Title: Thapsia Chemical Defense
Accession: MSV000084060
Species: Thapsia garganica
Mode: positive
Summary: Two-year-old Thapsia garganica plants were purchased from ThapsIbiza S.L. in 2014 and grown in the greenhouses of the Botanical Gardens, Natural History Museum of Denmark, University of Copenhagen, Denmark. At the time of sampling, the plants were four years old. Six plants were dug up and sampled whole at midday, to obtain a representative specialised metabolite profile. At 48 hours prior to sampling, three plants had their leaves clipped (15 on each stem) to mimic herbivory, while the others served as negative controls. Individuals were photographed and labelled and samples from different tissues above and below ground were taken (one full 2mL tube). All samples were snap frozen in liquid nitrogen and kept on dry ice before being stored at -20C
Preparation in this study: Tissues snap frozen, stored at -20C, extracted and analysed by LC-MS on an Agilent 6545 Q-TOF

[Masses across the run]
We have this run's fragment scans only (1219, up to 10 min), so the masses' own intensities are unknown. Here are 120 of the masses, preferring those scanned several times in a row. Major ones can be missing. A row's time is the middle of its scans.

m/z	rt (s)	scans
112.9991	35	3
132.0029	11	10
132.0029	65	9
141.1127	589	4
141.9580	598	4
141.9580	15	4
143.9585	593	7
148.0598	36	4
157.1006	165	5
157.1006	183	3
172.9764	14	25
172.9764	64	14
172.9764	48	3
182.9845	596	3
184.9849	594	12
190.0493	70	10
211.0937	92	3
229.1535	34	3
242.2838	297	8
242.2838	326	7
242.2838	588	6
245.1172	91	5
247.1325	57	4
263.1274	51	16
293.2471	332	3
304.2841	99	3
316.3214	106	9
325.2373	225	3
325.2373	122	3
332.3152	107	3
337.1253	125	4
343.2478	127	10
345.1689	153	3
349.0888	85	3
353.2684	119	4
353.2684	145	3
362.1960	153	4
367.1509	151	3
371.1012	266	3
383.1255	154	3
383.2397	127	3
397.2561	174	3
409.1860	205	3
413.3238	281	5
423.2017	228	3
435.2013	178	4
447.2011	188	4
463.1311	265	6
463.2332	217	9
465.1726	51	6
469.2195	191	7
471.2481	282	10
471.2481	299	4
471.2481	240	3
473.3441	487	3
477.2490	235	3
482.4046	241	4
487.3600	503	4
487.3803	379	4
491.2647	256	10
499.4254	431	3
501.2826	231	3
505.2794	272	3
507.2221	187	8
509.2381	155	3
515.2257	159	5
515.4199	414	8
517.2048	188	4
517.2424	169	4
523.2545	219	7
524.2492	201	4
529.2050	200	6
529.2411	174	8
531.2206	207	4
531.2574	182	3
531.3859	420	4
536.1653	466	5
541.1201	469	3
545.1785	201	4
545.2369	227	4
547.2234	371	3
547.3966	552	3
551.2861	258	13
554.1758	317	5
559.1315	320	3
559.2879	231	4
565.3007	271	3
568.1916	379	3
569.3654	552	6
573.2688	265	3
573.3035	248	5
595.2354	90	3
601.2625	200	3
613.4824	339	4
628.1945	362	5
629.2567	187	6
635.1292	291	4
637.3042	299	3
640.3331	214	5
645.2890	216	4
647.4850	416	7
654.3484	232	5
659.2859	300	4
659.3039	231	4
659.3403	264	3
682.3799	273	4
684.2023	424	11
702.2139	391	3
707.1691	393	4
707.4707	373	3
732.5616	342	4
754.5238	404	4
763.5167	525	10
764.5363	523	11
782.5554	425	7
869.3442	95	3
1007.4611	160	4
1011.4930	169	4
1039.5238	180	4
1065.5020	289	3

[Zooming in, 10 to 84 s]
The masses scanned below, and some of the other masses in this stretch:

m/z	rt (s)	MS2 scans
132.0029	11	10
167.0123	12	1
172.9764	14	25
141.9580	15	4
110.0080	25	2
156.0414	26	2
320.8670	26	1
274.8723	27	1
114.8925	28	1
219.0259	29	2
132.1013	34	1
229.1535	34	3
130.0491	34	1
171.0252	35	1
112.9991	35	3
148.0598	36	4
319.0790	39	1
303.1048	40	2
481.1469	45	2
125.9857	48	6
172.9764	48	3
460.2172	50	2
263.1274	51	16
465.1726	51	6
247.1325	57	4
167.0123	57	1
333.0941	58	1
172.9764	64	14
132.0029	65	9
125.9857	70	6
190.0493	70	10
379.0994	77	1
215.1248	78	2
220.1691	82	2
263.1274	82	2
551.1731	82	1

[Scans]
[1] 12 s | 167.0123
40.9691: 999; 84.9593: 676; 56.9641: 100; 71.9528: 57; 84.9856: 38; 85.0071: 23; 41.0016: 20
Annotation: Likely inorganic or metal-containing ion. Estimated probability 0.80.

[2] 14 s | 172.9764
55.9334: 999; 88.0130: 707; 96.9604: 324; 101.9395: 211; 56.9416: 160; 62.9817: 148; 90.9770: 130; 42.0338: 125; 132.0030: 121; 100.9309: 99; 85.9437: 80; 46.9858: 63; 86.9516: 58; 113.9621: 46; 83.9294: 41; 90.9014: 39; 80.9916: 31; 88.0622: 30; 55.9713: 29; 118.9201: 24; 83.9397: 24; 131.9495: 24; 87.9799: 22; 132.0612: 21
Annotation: Likely inorganic or metal-containing ion. Estimated probability 0.80.

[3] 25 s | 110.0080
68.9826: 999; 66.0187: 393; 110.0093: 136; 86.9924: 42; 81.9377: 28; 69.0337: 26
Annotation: Ion formula probably CH4NO5+. A better scan would help confirm this. Some main peaks are unassigned, so the spectrum may be mixed.

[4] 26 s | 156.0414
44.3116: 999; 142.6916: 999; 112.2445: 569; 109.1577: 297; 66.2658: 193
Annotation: Ion formula probably C3H11NO4P+. A better scan would help confirm this. Some main peaks are unassigned, so the spectrum may be mixed.

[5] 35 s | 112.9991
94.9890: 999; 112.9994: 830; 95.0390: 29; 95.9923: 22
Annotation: Ion formula probably CH6O4P+. Estimated probability 0.54.
Fragment ions:
94.9890 CH4O3P+ (H2O lost)
112.9994 CH6O4P+ (precursor)
Candidates for CH5O4P [M+H]+, with the chance of each:
Methyl dihydrogen phosphate, COP(=O)(O)O 0.41
other 0.59

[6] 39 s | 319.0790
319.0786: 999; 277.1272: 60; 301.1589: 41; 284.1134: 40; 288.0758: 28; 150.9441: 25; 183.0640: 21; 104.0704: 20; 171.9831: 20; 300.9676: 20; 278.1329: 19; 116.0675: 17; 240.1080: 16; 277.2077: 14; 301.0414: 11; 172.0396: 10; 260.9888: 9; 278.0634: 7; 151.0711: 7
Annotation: Ion formula probably C11H20KO8+. Another ion of the same compound would help confirm this.

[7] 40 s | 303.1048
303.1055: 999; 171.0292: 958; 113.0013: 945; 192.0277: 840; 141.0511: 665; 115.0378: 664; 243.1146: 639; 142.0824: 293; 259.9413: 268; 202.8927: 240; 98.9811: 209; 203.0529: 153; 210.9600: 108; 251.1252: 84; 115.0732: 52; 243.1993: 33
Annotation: Ion formula probably C11H20NaO8+. A better scan would help confirm this.

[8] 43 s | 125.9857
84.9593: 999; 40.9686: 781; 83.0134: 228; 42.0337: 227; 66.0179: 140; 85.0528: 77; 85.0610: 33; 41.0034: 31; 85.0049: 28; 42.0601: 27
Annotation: Likely inorganic or metal-containing ion. A better scan would help confirm this. Estimated probability 0.58.

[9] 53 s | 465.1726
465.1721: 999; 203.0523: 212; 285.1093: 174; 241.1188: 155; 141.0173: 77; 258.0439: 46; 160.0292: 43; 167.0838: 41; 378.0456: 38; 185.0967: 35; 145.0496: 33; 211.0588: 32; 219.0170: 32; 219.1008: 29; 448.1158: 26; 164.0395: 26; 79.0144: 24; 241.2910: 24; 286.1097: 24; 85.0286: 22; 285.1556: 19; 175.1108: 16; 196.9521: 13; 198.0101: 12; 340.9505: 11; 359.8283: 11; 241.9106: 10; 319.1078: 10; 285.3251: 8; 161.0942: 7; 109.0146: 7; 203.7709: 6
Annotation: Ion formula probably C21H30NaO10+. Estimated probability 0.81.
Fragment ions:
79.0144 C3H4NaO+
85.0286 C4H5O2+
141.0173 C6H5O4+
145.0496 C6H9O4+
167.0838 C13H11+
175.1108 C12H15O+
185.0967 C13H13O+
203.0523 C6H12NaO6+
211.0588 C10H11O5+
219.1008 C13H15O3+
241.1188 C14H18NaO2+
285.1093 C15H18NaO4+
465.1721 C21H30NaO10+ (precursor)

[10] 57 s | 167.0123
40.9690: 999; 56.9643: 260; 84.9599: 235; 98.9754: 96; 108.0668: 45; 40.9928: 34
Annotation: Likely inorganic or metal-containing ion. Estimated probability 0.80.

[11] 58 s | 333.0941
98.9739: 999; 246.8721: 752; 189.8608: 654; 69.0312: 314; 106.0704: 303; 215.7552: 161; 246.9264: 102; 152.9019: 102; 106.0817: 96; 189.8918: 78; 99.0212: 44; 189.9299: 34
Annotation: Ion formula probably C12H22KO8+. Another ion of the same compound would help confirm this. Some main peaks are unassigned, so the spectrum may be mixed.

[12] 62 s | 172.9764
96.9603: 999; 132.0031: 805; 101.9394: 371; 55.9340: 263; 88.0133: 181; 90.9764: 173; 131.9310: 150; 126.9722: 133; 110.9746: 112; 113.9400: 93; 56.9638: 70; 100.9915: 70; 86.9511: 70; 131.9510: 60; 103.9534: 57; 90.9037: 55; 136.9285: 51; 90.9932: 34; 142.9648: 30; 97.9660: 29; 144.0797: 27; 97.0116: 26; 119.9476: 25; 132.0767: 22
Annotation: Likely inorganic or metal-containing ion. Estimated probability 0.80.

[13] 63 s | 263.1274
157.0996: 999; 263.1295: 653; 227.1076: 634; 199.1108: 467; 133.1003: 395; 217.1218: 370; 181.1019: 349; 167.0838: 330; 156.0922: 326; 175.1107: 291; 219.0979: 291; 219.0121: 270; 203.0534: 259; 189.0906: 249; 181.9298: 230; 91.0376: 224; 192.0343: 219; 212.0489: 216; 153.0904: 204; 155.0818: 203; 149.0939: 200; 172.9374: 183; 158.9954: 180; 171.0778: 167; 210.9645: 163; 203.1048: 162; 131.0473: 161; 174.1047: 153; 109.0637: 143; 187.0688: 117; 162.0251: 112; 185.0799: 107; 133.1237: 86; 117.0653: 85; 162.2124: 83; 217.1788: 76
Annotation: Losses from the precursor: CH2O2 to 217.1218, C2H4O2 to 203.1048, CH2O2 + H2O to 199.1108, C6H6 to 185.0799. By mass alone: 133.1003 C10H13+, 91.0376 C3H7O3+. No formula scored well. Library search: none.

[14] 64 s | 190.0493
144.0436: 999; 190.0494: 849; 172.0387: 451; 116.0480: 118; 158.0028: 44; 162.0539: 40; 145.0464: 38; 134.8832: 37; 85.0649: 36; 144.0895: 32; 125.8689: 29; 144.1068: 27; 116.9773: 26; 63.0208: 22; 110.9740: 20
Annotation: Likely Kynurenic acid, O=C(O)c1cc(=O)c2ccccc2[nH]1 (C10H7NO3, [M+H]+). Estimated probability 0.77.
Fragment ions:
116.0480 C8H6N+ (C2H2O3 lost)
144.0436 C9H6NO+ (CH2O2 lost)
172.0387 C10H6NO2+ (H2O lost)
190.0494 C10H8NO3+ (precursor)
Candidates for C10H7NO3 [M+H]+, with the chance of each:
Kynurenic acid, O=C(O)c1cc(=O)c2ccccc2[nH]1 0.77
8-hydroxy-2-quinolinecarboxylic acid, O=C(O)c1ccc2cccc(O)c2n1 0.04
other 0.19

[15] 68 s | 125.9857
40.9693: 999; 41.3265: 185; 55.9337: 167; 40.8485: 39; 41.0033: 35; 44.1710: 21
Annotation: Likely inorganic or metal-containing ion. Estimated probability 0.80.

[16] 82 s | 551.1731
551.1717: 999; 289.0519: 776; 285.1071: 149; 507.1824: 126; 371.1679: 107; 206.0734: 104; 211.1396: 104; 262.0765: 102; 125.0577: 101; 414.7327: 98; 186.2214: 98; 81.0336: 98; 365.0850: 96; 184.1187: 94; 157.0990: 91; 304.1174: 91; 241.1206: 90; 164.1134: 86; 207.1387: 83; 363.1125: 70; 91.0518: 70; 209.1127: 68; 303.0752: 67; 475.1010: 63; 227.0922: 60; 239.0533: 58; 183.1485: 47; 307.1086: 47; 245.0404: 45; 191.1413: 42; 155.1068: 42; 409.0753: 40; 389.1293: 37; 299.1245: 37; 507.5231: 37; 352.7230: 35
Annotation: Ion formula probably C24H32NaO13+. Estimated probability 0.83.
Fragment ions:
81.0336 C5H5O+
125.0577 C5H10NaO2+
155.1068 C9H15O2+
207.1387 C13H19O2+
209.1127 C10H18NaO3+
227.0922 C11H15O5+
245.0404 C11H10NaO5+
285.1071 C15H18NaO4+
289.0519 C9H14NaO9+
363.1125 C11H23O13+
389.1293 C13H25O13+
507.1824 C23H32NaO11+ (CO2 lost)
551.1717 C24H32NaO13+ (precursor)

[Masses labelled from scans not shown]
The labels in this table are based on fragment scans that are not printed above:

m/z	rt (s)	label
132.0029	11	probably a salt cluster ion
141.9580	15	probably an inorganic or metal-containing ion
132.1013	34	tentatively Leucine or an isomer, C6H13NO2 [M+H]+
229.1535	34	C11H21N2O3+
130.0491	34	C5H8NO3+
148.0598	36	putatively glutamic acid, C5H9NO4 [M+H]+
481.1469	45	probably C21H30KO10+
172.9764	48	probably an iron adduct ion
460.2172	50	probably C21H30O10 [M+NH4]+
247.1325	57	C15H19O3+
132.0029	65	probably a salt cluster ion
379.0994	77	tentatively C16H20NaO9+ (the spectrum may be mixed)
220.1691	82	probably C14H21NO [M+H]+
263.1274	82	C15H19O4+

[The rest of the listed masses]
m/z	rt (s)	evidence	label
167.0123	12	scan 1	probably an inorganic or metal-containing ion
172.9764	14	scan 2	probably an inorganic or metal-containing ion
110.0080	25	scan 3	tentatively CH4NO5+ (the spectrum may be mixed)
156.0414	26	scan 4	tentatively C3H11NO4P+ (the spectrum may be mixed)
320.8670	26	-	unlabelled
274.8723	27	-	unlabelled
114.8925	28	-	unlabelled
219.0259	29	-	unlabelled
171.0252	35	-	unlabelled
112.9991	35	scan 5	tentatively CH6O4P+
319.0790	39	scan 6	tentatively C11H20KO8+
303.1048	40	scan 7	tentatively C11H20NaO8+
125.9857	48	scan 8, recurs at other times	probably an inorganic or metal-containing ion (perhaps background, or a peak's tail)
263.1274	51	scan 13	unlabelled
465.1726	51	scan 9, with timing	probably [M+Na]+ of the molecule that gives 460.2172 (C21H30O10)
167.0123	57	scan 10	probably an inorganic or metal-containing ion
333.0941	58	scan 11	tentatively C12H22KO8+ (the spectrum may be mixed)
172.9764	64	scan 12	probably an inorganic or metal-containing ion
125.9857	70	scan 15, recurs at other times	probably an inorganic or metal-containing ion (perhaps background, or a peak's tail)
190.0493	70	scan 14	likely Kynurenic acid, C10H7NO3 [M+H]+
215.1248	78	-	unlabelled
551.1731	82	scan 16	tentatively C24H32NaO13+

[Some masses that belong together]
- At 50 s, 2 masses probably come from one molecule, C21H30O10: 460.2172 [M+NH4]+ and 465.1726 [M+Na]+.